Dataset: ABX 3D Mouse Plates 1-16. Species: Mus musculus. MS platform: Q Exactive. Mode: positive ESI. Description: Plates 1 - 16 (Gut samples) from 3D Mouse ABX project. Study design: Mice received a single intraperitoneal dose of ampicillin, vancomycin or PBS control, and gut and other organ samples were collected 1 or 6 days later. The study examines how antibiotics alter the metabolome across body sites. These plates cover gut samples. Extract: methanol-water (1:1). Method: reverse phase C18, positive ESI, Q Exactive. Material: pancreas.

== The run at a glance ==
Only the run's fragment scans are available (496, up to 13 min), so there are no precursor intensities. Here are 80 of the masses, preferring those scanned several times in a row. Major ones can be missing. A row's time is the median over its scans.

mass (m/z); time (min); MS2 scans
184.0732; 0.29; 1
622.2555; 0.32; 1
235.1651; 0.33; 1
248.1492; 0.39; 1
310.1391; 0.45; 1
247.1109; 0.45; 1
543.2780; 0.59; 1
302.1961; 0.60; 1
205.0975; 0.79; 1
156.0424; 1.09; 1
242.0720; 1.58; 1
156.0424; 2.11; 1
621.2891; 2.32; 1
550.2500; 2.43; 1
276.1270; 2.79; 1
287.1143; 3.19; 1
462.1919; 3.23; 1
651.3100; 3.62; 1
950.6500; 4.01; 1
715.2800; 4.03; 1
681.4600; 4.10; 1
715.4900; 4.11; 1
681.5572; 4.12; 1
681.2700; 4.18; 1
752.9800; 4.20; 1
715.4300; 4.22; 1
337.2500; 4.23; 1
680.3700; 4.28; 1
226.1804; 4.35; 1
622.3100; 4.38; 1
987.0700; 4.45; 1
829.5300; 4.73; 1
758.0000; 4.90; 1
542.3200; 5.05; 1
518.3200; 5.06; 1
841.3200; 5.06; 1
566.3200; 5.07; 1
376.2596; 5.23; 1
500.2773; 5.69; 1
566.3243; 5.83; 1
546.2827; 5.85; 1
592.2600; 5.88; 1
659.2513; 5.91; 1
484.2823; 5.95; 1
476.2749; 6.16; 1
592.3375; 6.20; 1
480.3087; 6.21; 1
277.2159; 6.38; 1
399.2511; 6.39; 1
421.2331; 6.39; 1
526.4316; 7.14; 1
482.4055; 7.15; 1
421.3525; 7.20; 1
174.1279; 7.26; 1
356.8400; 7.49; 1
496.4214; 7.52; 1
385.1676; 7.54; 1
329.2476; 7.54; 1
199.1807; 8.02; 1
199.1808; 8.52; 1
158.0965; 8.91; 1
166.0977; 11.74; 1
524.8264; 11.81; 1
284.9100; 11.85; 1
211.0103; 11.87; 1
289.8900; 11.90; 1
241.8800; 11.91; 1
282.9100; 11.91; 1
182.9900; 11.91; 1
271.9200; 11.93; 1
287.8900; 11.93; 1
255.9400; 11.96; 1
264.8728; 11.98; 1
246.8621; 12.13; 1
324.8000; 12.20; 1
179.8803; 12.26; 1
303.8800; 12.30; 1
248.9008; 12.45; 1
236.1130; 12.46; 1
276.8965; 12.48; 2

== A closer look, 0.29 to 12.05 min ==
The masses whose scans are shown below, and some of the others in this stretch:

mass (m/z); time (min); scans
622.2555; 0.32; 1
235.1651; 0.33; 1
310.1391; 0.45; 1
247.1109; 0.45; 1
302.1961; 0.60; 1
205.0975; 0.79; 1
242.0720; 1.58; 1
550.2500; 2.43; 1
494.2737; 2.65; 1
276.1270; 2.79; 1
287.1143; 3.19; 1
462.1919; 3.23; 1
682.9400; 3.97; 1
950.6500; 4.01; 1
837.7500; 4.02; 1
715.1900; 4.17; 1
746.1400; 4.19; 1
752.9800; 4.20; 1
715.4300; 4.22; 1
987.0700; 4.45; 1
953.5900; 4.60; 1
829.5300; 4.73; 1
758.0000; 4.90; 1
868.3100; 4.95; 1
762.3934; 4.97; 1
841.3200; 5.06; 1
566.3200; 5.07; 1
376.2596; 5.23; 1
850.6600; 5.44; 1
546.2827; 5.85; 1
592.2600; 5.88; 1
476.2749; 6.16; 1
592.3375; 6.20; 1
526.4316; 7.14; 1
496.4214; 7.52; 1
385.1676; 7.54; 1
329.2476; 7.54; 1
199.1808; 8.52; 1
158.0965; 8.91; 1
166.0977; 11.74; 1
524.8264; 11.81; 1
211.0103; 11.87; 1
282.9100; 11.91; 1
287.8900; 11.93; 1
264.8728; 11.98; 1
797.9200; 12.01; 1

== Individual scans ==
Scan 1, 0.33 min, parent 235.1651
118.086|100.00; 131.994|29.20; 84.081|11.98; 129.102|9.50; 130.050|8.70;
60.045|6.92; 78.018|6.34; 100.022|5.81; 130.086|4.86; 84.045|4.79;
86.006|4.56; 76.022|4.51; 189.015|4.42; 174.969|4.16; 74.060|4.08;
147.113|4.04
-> The ion is C10H23N2O4+. (p = 0.96).
Peak formulas, by exact mass: m/z 60.045 C2H6NO+ | m/z 74.060 C3H8NO+ | m/z 84.045 C4H6NO+ | m/z 84.081 C5H10N+ | m/z 118.086 C5H12NO2+ | m/z 129.102 C6H13N2O+ | m/z 130.086 C6H12NO2+ | m/z 147.113 C6H15N2O2+ (C4H8O2 lost)

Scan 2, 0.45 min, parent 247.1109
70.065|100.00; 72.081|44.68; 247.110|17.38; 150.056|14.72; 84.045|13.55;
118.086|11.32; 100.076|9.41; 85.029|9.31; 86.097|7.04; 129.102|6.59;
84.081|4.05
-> The ion is C10H19N2O3S+. (p = 1.00). Likely class: Carboxylic acids and derivatives.
Peak formulas, by exact mass: m/z 70.065 C4H8N+ | m/z 72.081 C4H10N+ | m/z 84.045 C4H6NO+ | m/z 84.081 C5H10N+ | m/z 85.029 C4H5O2+ | m/z 86.097 C5H12N+ | m/z 100.076 C5H10NO+ | m/z 118.086 C5H12NO2+ | m/z 129.102 C6H13N2O+ | m/z 150.056 C8H8NO2+ | m/z 247.110 C10H19N2O3S+ (precursor)

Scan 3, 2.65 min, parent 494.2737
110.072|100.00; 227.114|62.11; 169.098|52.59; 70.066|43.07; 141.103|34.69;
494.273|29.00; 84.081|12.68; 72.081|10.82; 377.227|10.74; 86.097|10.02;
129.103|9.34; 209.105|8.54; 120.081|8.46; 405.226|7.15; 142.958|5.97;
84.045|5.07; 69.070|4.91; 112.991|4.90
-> C22H36N7O6+; most likely C22H35N7O6 as [M+H]+. No structure assigned. (p = 0.98). Likely class: Polypeptides.
Peak formulas, by exact mass: m/z 69.070 C5H9+ | m/z 70.066 C4H8N+ | m/z 72.081 C4H10N+ | m/z 84.045 C4H6NO+ | m/z 84.081 C5H10N+ | m/z 86.097 C5H12N+ | m/z 110.072 C5H8N3+ | m/z 120.081 C8H10N+ | m/z 129.103 C6H13N2O+ | m/z 141.103 C7H13N2O+ | m/z 169.098 C8H13N2O2+ | m/z 227.114 C9H15N4O3+ | m/z 405.226 C19H29N6O4+ (C3H7NO2 lost) | m/z 494.273 C22H36N7O6+ (precursor)

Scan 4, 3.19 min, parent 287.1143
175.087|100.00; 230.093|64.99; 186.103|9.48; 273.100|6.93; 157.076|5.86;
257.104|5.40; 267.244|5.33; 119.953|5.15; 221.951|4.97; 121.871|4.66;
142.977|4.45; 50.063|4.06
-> C14H15N4O3+; most likely C14H14N4O3 as [M+H]+. No structure assigned. (p = 0.94). Likely class: Pteridines and derivatives.
Possible structures for C14H14N4O3 [M+H]+ (probability): 10-(methoxymethyl)-7,8-dimethylbenzo[g]pteridine-2,4-dione, COCn1c2nc(=O)[nH]c(=O)c-2nc2cc(C)c(C)cc21, p=32% | 10-(2-hydroxyethyl)-7,8-dimethylbenzo[g]pteridine-2,4-dione, Cc1cc2nc3c(=O)[nH]c(=O)nc-3n(CCO)c2cc1C, p=8% | COCn1c(=O)nc(O)c2nc3cc(C)c(C)cc3nc21 (in silico), p=4% | Cc1cc2c(cc1C)[n+]([O-])c1c(=O)n(C)c(=O)nc-1n2C, p=3% | other, p=53%
Peak formulas, by exact mass: m/z 157.076 C10H9N2+ | m/z 175.087 C10H11N2O+ | m/z 186.103 C11H12N3+ | m/z 230.093 C12H12N3O2+ (C2H3NO lost) | m/z 257.104 C13H13N4O2+ (CH2O lost) | m/z 273.100 C13H13N4O3+ (CH2 lost)

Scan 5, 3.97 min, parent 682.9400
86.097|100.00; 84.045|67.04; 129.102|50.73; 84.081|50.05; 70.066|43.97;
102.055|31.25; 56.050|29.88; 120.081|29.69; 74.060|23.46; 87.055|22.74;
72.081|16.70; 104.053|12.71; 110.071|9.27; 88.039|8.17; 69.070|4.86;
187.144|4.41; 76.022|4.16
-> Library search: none. Formula: undetermined. Fragments with one fitting formula: 129.102 C6H13N2O+, 120.081 C8H10N+, 110.071 C5H8N3+, 102.055 C4H8NO2+, 88.039 C3H6NO2+, 87.055 C3H7N2O+, 86.097 C5H12N+, 84.081 C5H10N+, 84.045 C4H6NO+, 74.060 C3H8NO+, 72.081 C4H10N+, 70.066 C4H8N+, 56.050 C3H6N+. Commonly read as 120.081 (phenylalanine immonium), 86.097 (leucine or isoleucine immonium), 84.081 (lysine or pipecolate immonium), though other structures fit.

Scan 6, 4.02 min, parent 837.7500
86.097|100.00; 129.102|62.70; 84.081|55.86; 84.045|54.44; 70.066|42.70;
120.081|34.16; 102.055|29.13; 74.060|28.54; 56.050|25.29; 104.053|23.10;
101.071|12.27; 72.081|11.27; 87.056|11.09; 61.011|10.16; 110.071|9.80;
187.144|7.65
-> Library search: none. Formula: undetermined. Fragments with one fitting formula: 129.102 C6H13N2O+, 120.081 C8H10N+, 110.071 C5H8N3+, 102.055 C4H8NO2+, 101.071 C4H9N2O+, 87.056 C3H7N2O+, 86.097 C5H12N+, 84.081 C5H10N+, 84.045 C4H6NO+, 74.060 C3H8NO+, 72.081 C4H10N+, 70.066 C4H8N+, 56.050 C3H6N+. Commonly read as 120.081 (phenylalanine immonium), 86.097 (leucine or isoleucine immonium), 84.081 (lysine or pipecolate immonium), though other structures fit.

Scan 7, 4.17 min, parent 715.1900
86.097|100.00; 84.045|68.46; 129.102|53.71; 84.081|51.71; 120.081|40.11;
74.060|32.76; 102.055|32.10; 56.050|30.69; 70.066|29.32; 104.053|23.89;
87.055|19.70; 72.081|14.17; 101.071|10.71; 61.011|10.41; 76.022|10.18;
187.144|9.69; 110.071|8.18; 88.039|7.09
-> Best formula C25H39N4O16PS as [M+H]+; not identified further.
Peak formulas, by exact mass: m/z 56.050 C3H6N+ | m/z 61.011 C2H5S+ | m/z 70.066 C4H8N+ | m/z 72.081 C4H10N+ | m/z 74.060 C3H8NO+ | m/z 76.022 C2H6NS+ | m/z 84.045 C4H6NO+ | m/z 84.081 C5H10N+ | m/z 86.097 C5H12N+ | m/z 87.055 C3H7N2O+ | m/z 88.039 C3H6NO2+ | m/z 101.071 C4H9N2O+ | m/z 102.055 C4H8NO2+ | m/z 104.053 C4H10NS+ | m/z 110.071 C5H8N3+ | m/z 120.081 C8H10N+ | m/z 129.102 C6H13N2O+ | m/z 187.144 C9H19N2O2+

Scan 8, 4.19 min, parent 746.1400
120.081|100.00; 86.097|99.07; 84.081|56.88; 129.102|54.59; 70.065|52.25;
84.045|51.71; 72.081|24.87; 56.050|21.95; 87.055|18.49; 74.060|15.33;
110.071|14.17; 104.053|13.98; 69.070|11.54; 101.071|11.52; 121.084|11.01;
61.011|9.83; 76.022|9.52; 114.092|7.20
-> Ion C21H36N3O24S+; neutral C21H35N3O24S, RDBE 6; structure open.
Peak formulas, by exact mass: m/z 56.050 C3H6N+ | m/z 61.011 C2H5S+ | m/z 69.070 C5H9+ | m/z 70.065 C4H8N+ | m/z 72.081 C4H10N+ | m/z 74.060 C3H8NO+ | m/z 76.022 C2H6NS+ | m/z 84.045 C4H6NO+ | m/z 84.081 C5H10N+ | m/z 86.097 C5H12N+ | m/z 87.055 C3H7N2O+ | m/z 101.071 C4H9N2O+ | m/z 104.053 C4H10NS+ | m/z 110.071 C5H8N3+ | m/z 114.092 C6H12NO+ | m/z 120.081 C8H10N+ | m/z 129.102 C6H13N2O+

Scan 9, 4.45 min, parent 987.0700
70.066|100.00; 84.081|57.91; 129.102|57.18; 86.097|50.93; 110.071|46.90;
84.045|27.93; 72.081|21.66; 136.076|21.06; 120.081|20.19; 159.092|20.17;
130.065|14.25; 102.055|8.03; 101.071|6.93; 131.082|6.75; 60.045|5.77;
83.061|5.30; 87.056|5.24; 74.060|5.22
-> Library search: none. Formula: undetermined. Fragments with one fitting formula: 159.092 C10H11N2+, 136.076 C8H10NO+, 131.082 C5H11N2O2+, 130.065 C9H8N+, 129.102 C6H13N2O+, 120.081 C8H10N+, 110.071 C5H8N3+, 102.055 C4H8NO2+, 101.071 C4H9N2O+, 87.056 C3H7N2O+, 86.097 C5H12N+, 84.081 C5H10N+, 84.045 C4H6NO+, 83.061 C4H7N2+, 74.060 C3H8NO+, 72.081 C4H10N+, 70.066 C4H8N+, 60.045 C2H6NO+. Commonly read as 159.092 (tryptophan immonium), 136.076 (tyrosine immonium), 120.081 (phenylalanine immonium), though other structures fit.

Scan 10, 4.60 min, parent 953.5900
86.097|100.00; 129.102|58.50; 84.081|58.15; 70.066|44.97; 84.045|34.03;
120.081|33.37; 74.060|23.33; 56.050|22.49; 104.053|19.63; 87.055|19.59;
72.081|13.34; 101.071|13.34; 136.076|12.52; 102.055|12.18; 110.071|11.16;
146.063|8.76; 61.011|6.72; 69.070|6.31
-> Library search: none. Formula: undetermined. Fragments with one fitting formula: 136.076 C8H10NO+, 129.102 C6H13N2O+, 120.081 C8H10N+, 110.071 C5H8N3+, 102.055 C4H8NO2+, 101.071 C4H9N2O+, 87.055 C3H7N2O+, 86.097 C5H12N+, 84.081 C5H10N+, 84.045 C4H6NO+, 74.060 C3H8NO+, 72.081 C4H10N+, 70.066 C4H8N+, 69.070 C5H9+, 56.050 C3H6N+. Commonly read as 120.081 (phenylalanine immonium), 86.097 (leucine or isoleucine immonium), 84.081 (lysine or pipecolate immonium), though other structures fit.

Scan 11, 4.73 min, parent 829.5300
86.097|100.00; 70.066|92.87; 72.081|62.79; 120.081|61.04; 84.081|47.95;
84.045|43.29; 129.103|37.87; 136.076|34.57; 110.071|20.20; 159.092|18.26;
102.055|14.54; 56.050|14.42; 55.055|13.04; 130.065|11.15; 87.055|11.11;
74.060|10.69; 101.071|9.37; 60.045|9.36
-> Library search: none. Formula: undetermined. Fragments with one fitting formula: 159.092 C10H11N2+, 136.076 C8H10NO+, 130.065 C9H8N+, 129.103 C6H13N2O+, 120.081 C8H10N+, 110.071 C5H8N3+, 102.055 C4H8NO2+, 101.071 C4H9N2O+, 87.055 C3H7N2O+, 86.097 C5H12N+, 84.081 C5H10N+, 84.045 C4H6NO+, 74.060 C3H8NO+, 72.081 C4H10N+, 70.066 C4H8N+, 60.045 C2H6NO+, 56.050 C3H6N+, 55.055 C4H7+. Commonly read as 159.092 (tryptophan immonium), 136.076 (tyrosine immonium), 120.081 (phenylalanine immonium), though other structures fit.

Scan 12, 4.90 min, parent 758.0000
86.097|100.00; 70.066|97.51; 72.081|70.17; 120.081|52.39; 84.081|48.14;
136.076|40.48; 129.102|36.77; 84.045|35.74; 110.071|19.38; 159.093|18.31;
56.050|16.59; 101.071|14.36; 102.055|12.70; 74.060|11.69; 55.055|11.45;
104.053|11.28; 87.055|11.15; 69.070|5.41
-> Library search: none. Formula: undetermined. Fragments with one fitting formula: 136.076 C8H10NO+, 129.102 C6H13N2O+, 120.081 C8H10N+, 110.071 C5H8N3+, 102.055 C4H8NO2+, 101.071 C4H9N2O+, 87.055 C3H7N2O+, 86.097 C5H12N+, 84.081 C5H10N+, 84.045 C4H6NO+, 74.060 C3H8NO+, 72.081 C4H10N+, 70.066 C4H8N+, 69.070 C5H9+, 56.050 C3H6N+, 55.055 C4H7+. Commonly read as 136.076 (tyrosine immonium), 120.081 (phenylalanine immonium), 110.071 (histidine immonium), though other structures fit.

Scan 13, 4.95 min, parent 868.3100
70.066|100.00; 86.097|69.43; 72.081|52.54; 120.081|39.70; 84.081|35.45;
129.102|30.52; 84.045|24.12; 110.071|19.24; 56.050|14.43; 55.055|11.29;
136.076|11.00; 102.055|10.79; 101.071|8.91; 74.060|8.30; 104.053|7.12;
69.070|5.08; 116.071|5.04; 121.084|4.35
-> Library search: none. Formula: undetermined. Fragments with one fitting formula: 136.076 C8H10NO+, 129.102 C6H13N2O+, 120.081 C8H10N+, 116.071 C5H10NO2+, 110.071 C5H8N3+, 102.055 C4H8NO2+, 101.071 C4H9N2O+, 86.097 C5H12N+, 84.081 C5H10N+, 84.045 C4H6NO+, 74.060 C3H8NO+, 72.081 C4H10N+, 70.066 C4H8N+, 69.070 C5H9+, 56.050 C3H6N+, 55.055 C4H7+. Commonly read as 120.081 (phenylalanine immonium), 110.071 (histidine immonium), 86.097 (leucine or isoleucine immonium), though other structures fit.

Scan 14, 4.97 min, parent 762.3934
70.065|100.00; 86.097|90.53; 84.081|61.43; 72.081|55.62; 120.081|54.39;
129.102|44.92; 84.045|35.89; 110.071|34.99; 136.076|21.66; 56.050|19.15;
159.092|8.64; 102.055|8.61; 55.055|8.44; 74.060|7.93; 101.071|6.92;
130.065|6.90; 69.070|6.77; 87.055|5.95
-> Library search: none. Formula: undetermined. Fragments with one fitting formula: 159.092 C10H11N2+, 136.076 C8H10NO+, 130.065 C9H8N+, 129.102 C6H13N2O+, 120.081 C8H10N+, 110.071 C5H8N3+, 102.055 C4H8NO2+, 101.071 C4H9N2O+, 87.055 C3H7N2O+, 86.097 C5H12N+, 84.081 C5H10N+, 84.045 C4H6NO+, 74.060 C3H8NO+, 72.081 C4H10N+, 70.065 C4H8N+, 69.070 C5H9+, 56.050 C3H6N+, 55.055 C4H7+. Commonly read as 136.076 (tyrosine immonium), 120.081 (phenylalanine immonium), 110.071 (histidine immonium), though other structures fit.

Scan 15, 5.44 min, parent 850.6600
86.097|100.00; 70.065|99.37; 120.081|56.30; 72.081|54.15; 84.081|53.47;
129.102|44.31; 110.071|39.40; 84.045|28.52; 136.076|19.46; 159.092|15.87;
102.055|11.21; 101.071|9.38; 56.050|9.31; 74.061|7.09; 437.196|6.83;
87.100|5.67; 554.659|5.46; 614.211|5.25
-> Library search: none. Formula: undetermined. Fragments with one fitting formula: 136.076 C8H10NO+, 129.102 C6H13N2O+, 120.081 C8H10N+, 110.071 C5H8N3+, 102.055 C4H8NO2+, 101.071 C4H9N2O+, 86.097 C5H12N+, 84.081 C5H10N+, 84.045 C4H6NO+, 74.061 C3H8NO+, 72.081 C4H10N+, 70.065 C4H8N+, 56.050 C3H6N+. Commonly read as 136.076 (tyrosine immonium), 120.081 (phenylalanine immonium), 110.071 (histidine immonium), though other structures fit.

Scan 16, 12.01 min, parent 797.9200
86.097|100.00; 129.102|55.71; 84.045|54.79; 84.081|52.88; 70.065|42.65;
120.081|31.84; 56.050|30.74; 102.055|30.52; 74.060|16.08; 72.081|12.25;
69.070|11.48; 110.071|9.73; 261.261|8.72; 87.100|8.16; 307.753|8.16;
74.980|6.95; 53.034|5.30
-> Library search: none. Formula: undetermined. Fragments with one fitting formula: 129.102 C6H13N2O+, 120.081 C8H10N+, 110.071 C5H8N3+, 102.055 C4H8NO2+, 86.097 C5H12N+, 84.081 C5H10N+, 84.045 C4H6NO+, 74.060 C3H8NO+, 72.081 C4H10N+, 70.065 C4H8N+, 69.070 C5H9+, 56.050 C3H6N+. Commonly read as 120.081 (phenylalanine immonium), 86.097 (leucine or isoleucine immonium), 84.081 (lysine or pipecolate immonium), though other structures fit.

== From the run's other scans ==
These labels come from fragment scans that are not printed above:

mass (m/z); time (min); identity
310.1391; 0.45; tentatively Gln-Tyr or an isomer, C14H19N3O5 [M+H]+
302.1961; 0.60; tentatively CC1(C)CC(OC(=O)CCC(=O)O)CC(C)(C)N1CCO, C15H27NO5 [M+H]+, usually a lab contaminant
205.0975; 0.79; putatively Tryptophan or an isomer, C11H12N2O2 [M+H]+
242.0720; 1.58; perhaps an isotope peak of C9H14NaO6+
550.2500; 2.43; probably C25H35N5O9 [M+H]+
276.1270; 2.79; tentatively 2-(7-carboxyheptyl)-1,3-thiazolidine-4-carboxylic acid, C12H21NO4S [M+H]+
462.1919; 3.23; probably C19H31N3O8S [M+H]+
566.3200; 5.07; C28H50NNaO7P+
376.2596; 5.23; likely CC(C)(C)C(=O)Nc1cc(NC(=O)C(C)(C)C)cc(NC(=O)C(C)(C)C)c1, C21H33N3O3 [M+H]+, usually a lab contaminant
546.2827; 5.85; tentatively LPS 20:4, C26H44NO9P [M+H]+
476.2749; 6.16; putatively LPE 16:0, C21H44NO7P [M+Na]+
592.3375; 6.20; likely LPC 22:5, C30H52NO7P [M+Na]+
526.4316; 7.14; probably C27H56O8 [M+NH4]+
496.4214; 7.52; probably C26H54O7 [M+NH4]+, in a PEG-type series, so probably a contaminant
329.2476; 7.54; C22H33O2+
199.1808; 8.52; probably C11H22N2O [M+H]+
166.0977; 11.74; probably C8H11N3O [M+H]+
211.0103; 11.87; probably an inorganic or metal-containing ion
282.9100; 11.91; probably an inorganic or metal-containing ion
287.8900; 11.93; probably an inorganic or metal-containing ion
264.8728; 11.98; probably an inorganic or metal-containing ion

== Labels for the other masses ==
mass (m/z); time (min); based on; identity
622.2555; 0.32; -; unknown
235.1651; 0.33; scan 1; C10H23N2O4+
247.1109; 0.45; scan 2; C10H19N2O3S+
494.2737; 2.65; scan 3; probably C22H35N7O6 [M+H]+
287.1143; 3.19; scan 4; probably C14H14N4O3 [M+H]+
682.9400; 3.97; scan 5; unknown
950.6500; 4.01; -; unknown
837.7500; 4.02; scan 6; unknown
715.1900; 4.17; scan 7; probably C25H39N4O16PS [M+H]+
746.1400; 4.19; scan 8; C21H36N3O24S+
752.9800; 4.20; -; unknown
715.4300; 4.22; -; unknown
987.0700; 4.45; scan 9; unknown
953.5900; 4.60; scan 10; unknown
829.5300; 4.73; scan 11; unknown
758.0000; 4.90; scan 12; unknown
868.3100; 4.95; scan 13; unknown
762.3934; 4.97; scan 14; unknown
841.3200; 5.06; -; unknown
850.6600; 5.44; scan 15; unknown
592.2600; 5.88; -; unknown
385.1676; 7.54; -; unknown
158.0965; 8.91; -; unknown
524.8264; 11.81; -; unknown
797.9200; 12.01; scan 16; unknown